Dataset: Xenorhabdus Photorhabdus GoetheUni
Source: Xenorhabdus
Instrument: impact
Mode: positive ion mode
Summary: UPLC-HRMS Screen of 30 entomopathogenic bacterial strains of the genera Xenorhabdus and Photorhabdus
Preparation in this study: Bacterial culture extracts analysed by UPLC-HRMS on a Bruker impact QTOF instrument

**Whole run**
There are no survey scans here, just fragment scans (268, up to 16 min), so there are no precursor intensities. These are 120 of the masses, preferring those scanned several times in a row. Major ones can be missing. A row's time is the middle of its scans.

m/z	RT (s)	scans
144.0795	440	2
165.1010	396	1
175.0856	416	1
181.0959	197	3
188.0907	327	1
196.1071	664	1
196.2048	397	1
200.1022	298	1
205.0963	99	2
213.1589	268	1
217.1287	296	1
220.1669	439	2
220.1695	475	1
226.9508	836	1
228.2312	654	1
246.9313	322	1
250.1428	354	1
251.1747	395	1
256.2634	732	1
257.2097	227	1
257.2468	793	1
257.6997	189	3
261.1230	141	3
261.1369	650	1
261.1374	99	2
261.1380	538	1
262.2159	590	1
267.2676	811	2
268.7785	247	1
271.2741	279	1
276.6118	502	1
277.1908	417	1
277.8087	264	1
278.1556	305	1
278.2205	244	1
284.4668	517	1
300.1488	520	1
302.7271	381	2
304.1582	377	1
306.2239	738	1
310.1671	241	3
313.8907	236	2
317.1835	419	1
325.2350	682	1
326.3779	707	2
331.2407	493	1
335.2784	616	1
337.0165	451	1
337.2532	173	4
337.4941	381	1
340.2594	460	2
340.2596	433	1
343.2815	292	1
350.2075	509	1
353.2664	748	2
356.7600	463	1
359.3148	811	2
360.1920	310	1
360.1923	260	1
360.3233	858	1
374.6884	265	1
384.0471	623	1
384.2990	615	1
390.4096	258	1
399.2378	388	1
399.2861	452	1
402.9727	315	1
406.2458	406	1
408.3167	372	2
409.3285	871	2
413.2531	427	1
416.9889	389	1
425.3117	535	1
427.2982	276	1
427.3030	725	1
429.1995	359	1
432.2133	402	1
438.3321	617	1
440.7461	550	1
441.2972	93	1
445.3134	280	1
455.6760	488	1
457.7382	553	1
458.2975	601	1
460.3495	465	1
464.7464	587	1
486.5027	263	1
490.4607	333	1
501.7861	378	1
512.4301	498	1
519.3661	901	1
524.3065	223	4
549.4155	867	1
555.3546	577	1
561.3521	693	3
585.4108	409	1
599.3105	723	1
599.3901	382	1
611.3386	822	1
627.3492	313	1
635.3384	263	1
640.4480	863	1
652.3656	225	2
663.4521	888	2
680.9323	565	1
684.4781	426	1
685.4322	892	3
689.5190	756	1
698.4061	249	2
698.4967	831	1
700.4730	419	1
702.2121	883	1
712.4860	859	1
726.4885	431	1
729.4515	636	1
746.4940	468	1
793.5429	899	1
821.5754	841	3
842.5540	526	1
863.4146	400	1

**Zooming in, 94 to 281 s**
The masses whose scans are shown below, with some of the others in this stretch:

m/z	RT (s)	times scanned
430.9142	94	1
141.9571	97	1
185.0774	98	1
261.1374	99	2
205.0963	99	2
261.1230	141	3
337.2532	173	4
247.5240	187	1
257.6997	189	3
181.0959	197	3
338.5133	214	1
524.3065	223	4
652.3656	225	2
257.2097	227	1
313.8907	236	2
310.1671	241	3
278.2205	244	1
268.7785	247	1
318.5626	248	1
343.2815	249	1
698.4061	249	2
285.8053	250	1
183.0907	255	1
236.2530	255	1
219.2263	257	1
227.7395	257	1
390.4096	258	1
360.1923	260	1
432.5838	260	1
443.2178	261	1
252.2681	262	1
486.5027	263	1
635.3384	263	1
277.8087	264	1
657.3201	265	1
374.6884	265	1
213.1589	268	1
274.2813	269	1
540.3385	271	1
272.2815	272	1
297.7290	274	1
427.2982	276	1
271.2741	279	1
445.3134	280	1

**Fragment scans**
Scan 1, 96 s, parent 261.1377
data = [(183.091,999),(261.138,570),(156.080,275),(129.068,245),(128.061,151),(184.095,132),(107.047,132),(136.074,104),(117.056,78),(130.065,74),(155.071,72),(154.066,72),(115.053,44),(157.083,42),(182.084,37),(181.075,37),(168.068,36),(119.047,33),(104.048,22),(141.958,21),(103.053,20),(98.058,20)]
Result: Tentatively 2,5-dibenzylpyrazine, c1ccc(Cc2cnc(Cc3ccccc3)cn2)cc1 or a related isomer (C18H16N2, [M+H]+).
Ranked candidates for C18H16N2 [M+H]+:
2,5-dibenzylpyrazine, c1ccc(Cc2cnc(Cc3ccccc3)cn2)cc1: 0.18
4,6-dibenzylpyrimidine, c1ccc(Cc2cc(Cc3ccccc3)ncn2)cc1: 0.04
none of these: 0.78
Assigned peaks:
261.138 C18H17N2+ precursor
183.091 C12H11N2+
156.080 C11H10N+
130.065 C9H8N+
129.068 C10H9+
115.053 C9H7+

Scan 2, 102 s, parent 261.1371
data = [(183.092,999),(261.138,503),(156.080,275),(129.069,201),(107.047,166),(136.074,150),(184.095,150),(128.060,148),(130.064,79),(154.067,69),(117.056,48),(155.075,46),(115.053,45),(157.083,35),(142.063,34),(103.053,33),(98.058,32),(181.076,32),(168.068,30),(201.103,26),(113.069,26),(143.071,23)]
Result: Tentatively 2,5-dibenzylpyrazine, c1ccc(Cc2cnc(Cc3ccccc3)cn2)cc1 or a related isomer (C18H16N2, [M+H]+).
Ranked candidates for C18H16N2 [M+H]+:
2,5-dibenzylpyrazine, c1ccc(Cc2cnc(Cc3ccccc3)cn2)cc1: 0.18
4,6-dibenzylpyrimidine, c1ccc(Cc2cc(Cc3ccccc3)ncn2)cc1: 0.04
none of these: 0.78
Assigned peaks:
261.138 C18H17N2+ precursor
183.092 C12H11N2+
156.080 C11H10N+
130.064 C9H8N+
129.069 C10H9+
115.053 C9H7+

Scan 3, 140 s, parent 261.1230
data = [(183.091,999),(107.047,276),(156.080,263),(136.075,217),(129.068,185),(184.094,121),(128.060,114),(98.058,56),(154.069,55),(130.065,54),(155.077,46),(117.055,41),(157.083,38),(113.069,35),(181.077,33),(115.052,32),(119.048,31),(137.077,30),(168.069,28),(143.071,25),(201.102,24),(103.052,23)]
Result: Tentatively cyclo(tyrosyl-prolyl), O=C1NC(Cc2ccc(O)cc2)C(=O)N2CCCC12 or a related isomer (C14H16N2O3, [M+H]+). Class: Carboxylic acids and derivatives.
Assigned peaks:
183.091 C12H11N2+
156.080 C11H10N+
136.075 C8H10NO+
130.065 C9H8N+
129.068 C10H9+
107.047 C7H7O+
98.058 C5H8NO+

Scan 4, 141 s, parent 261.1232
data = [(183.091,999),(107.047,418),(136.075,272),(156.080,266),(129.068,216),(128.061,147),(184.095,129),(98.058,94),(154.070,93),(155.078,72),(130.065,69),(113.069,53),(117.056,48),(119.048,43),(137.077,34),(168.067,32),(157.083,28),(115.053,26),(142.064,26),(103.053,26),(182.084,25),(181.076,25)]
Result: Tentatively cyclo(tyrosyl-prolyl), O=C1NC(Cc2ccc(O)cc2)C(=O)N2CCCC12 or a related isomer (C14H16N2O3, [M+H]+). Class: Carboxylic acids and derivatives.
Assigned peaks:
183.091 C12H11N2+
156.080 C11H10N+
155.078 C7H11N2O2+
136.075 C8H10NO+
130.065 C9H8N+
129.068 C10H9+
119.048 C8H7O+
113.069 C5H9N2O+
107.047 C7H7O+
98.058 C5H8NO+

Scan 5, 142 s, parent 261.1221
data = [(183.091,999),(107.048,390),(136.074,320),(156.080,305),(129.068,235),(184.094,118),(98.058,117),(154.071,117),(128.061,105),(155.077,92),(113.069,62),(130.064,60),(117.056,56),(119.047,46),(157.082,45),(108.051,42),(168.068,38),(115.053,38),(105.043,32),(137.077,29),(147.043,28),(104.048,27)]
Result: Tentatively cyclo(tyrosyl-prolyl), O=C1NC(Cc2ccc(O)cc2)C(=O)N2CCCC12 or a related isomer (C14H16N2O3, [M+H]+). Class: Carboxylic acids and derivatives.
Assigned peaks:
183.091 C12H11N2+
156.080 C11H10N+
136.074 C8H10NO+
130.064 C9H8N+
129.068 C10H9+
119.047 C8H7O+
113.069 C5H9N2O+
107.048 C7H7O+
98.058 C5H8NO+

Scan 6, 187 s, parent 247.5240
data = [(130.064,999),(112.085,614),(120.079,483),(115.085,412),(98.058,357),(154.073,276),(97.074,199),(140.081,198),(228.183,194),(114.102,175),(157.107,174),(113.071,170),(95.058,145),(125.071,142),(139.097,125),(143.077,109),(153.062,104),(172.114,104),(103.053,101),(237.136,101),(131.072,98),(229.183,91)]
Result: Formula: undetermined. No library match.

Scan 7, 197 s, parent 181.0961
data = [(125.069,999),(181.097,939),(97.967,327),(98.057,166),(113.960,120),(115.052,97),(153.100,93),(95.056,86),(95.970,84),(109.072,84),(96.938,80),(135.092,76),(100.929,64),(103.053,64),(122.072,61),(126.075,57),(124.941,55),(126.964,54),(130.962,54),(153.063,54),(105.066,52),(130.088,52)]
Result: Tentative composition C9H13N2O2+.
Assigned peaks:
181.097 C9H13N2O2+ precursor
153.100 C8H13N2O+
153.063 C7H9N2O2+
125.069 C6H9N2O+
105.066 C3H9N2O2+
103.053 C8H7+
98.057 C5H8NO+

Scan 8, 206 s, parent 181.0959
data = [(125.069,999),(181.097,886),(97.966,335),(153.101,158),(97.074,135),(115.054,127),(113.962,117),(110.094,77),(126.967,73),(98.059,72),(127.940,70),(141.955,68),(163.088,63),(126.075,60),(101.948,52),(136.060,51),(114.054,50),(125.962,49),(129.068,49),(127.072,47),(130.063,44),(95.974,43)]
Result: Tentative composition C9H13N2O2+.
Assigned peaks:
181.097 C9H13N2O2+ precursor
153.101 C8H13N2O+
125.069 C6H9N2O+
114.054 C5H8NO2+
110.094 C7H12N+
98.059 C5H8NO+
97.074 C5H9N2+

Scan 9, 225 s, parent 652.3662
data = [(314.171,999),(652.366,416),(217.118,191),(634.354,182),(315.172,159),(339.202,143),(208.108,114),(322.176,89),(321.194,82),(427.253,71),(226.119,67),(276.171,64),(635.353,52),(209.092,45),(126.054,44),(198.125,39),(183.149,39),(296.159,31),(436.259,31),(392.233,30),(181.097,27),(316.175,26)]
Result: Likely formula C30H49N7O9 ([M+H]+, ion C30H50N7O9+). Class: Polypeptides.
Ranked candidates for C30H49N7O9 [M+H]+:
CC(C)CC(NC(=O)C1CCCN1C(=O)C(N)CCC(N)=O)C(=O)N1CCCC1C(=O)N1CCCC1C(=O)NC(C(=O)O)C(C)O (in silico): 0.13
none of these: 0.87
Assigned peaks:
652.366 C30H50N7O9+ precursor
634.354 C30H48N7O8+
321.194 C21H25N2O+
226.119 C15H16NO+
126.054 C6H8NO2+

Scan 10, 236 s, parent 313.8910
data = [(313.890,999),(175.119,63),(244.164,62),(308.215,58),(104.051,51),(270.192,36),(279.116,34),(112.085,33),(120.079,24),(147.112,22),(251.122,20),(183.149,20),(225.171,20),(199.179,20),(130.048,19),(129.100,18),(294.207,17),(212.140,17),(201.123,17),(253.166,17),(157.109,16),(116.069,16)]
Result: Formula: undetermined. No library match.

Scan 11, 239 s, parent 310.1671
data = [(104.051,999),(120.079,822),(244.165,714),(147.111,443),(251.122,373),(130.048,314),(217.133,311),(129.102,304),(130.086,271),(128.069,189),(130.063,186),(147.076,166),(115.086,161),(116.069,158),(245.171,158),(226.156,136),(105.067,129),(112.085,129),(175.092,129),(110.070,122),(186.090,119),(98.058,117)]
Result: Fragments with one fitting formula: 116.069 C5H10NO2+, 115.086 C5H11N2O+. Formula: undetermined. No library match.

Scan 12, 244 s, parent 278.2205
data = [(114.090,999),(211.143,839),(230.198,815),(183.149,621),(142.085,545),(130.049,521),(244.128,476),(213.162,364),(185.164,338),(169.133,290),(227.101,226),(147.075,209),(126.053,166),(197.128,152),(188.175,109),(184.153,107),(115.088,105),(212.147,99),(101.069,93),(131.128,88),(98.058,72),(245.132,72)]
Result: Fragments with one fitting formula: 101.069 C4H9N2O+. Formula: undetermined. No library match.

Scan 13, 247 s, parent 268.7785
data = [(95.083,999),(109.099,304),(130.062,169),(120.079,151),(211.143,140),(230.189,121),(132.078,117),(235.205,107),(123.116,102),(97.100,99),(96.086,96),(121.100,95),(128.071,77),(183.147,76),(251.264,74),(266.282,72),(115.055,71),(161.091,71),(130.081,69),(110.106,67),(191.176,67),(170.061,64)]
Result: Formula: undetermined. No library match.

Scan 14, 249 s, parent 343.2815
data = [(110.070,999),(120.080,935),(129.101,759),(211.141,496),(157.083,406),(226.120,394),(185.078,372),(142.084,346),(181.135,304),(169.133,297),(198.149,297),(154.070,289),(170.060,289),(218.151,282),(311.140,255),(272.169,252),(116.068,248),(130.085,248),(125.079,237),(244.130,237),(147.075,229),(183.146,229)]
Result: Fragments with one fitting formula: 116.068 C5H10NO2+. Formula: undetermined. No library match.

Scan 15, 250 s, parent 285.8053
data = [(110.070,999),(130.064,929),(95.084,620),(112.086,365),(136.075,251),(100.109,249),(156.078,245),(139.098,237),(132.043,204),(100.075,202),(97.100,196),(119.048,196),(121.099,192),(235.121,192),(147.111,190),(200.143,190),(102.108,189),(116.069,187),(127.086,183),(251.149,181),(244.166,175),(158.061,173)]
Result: Formula: undetermined. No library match.

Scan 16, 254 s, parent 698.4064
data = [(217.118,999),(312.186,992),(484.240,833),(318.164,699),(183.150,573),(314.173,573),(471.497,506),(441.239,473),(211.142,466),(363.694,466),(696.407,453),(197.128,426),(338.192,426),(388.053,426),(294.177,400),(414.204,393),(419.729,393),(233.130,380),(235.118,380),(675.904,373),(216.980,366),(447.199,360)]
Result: Likely formula C32H55N7O10 ([M+H]+, ion C32H56N7O10+). This scan alone may not settle the call.
Assigned peaks:
484.240 C21H34N5O8+
447.199 C24H31O8+
233.130 C18H17+
216.980 C4HN4O7+
211.142 C11H19N2O2+
197.128 C10H17N2O2+

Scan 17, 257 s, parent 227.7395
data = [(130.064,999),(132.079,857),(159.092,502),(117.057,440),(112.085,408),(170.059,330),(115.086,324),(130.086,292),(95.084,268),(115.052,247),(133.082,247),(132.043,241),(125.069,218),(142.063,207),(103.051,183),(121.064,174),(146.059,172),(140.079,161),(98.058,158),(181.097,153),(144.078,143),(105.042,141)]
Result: Formula: undetermined. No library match.

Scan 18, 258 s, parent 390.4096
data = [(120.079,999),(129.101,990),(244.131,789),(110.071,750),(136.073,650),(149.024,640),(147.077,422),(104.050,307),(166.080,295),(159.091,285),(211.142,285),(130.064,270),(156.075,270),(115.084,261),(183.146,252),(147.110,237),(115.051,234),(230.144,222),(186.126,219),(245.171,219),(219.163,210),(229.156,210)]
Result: Fragments with one fitting formula: 147.110 C6H15N2O2+, 115.084 C5H11N2O+. Formula: undetermined. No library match.

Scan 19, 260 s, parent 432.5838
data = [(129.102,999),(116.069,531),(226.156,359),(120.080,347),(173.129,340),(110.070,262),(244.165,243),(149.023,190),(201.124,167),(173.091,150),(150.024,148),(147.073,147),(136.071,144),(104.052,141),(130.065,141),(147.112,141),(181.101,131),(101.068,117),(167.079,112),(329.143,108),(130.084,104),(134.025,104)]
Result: Fragments with one fitting formula: 147.073 C5H11N2O3+, 116.069 C5H10NO2+, 101.068 C4H9N2O+. Formula: undetermined. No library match.

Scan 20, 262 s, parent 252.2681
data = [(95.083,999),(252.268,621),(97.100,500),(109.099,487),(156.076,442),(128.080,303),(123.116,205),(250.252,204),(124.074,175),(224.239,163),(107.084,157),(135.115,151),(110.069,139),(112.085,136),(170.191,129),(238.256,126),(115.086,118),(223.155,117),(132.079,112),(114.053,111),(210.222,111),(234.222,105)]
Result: Tentative composition C17H34N+.
Assigned peaks:
252.268 C17H34N+ precursor
210.222 C14H28N+
135.115 C10H15+
123.116 C9H15+
109.099 C8H13+
107.084 C8H11+
97.100 C7H13+
95.083 C7H11+

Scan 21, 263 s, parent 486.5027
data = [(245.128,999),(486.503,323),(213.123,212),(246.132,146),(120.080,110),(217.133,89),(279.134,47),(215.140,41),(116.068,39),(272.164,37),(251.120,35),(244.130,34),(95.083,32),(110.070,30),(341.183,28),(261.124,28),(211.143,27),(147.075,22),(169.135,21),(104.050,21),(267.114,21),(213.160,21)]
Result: Ranked ion formulas (unconfirmed): C34H64N+, score 0.20. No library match.

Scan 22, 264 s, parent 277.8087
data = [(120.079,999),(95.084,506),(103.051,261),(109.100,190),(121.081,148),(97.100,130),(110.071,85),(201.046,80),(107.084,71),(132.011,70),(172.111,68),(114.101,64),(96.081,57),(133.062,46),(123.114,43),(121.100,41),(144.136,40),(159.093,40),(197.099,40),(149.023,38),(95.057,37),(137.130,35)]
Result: Formula: undetermined. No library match.

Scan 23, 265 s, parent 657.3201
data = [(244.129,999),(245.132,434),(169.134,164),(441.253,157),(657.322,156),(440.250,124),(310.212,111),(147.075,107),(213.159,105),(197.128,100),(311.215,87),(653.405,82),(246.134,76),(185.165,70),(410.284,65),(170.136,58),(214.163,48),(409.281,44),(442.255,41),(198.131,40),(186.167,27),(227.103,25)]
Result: Likely formula C30H46N6O9 ([M+Na]+, ion C30H46N6NaO9+). Another ion of the same compound would help confirm this.
Assigned peaks:
657.322 C30H46N6NaO9+ precursor
185.165 C10H21N2O+
169.134 C9H17N2O+

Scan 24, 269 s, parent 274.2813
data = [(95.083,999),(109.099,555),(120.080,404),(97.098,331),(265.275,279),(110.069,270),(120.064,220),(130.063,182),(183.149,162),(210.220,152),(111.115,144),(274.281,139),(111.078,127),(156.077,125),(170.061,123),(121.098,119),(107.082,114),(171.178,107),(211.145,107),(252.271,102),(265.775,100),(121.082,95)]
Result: Formula: undetermined. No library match.

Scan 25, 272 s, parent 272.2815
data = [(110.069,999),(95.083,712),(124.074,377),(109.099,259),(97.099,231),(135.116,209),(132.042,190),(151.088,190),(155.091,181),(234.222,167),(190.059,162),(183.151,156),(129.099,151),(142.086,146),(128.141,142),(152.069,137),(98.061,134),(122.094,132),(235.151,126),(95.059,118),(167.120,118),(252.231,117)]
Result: Formula: undetermined. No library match.

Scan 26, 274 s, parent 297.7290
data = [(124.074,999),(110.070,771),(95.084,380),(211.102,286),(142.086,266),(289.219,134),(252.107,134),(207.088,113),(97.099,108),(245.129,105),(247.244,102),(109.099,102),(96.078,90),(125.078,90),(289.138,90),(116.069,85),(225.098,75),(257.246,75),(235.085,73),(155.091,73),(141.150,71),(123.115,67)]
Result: Fragments with one fitting formula: 97.099 C7H13+. Formula: undetermined. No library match.

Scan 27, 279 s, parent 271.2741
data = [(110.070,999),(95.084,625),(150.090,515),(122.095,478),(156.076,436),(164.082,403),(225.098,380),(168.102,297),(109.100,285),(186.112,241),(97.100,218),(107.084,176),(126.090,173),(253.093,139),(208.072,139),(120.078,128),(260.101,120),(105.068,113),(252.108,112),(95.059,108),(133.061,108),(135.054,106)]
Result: Fragments with one fitting formula: 97.100 C7H13+. Formula: undetermined. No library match.

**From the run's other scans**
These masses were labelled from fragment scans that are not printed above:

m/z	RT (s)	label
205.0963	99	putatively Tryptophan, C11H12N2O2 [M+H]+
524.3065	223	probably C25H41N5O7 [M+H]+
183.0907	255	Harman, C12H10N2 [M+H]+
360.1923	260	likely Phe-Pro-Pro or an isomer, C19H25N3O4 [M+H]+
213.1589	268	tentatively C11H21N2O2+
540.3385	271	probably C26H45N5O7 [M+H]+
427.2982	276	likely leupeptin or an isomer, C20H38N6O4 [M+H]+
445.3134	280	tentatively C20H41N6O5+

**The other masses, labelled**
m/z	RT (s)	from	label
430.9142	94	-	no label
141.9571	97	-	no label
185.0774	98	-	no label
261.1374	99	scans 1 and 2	tentatively 2,5-dibenzylpyrazine or an isomer, C18H16N2 [M+H]+
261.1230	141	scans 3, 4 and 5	tentatively cyclo(tyrosyl-prolyl) or an isomer, C14H16N2O3 [M+H]+
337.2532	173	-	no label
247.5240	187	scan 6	no label
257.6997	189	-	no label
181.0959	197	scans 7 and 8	tentatively C9H13N2O2+
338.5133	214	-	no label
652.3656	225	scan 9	probably C30H49N7O9 [M+H]+
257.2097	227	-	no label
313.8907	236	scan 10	no label
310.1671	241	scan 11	no label
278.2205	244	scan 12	no label
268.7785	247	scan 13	no label
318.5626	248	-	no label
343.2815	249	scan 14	no label
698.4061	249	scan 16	probably C32H55N7O10 [M+H]+
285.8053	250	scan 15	no label
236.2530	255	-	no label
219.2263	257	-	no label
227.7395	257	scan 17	no label
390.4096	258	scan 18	no label
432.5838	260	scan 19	no label
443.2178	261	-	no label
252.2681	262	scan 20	tentatively C17H34N+
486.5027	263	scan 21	no label
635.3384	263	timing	probably [M+H]+ of the molecule that gives 657.3201 (C30H46N6O9)
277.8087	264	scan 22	no label
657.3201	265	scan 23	probably C30H46N6O9 [M+Na]+
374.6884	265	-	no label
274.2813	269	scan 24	no label
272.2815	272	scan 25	no label
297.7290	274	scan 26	no label
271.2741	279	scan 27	no label

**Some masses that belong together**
- At 265 s, 2 masses probably come from one molecule, C30H46N6O9: 657.3201 [M+Na]+ and 635.3384 [M+H]+.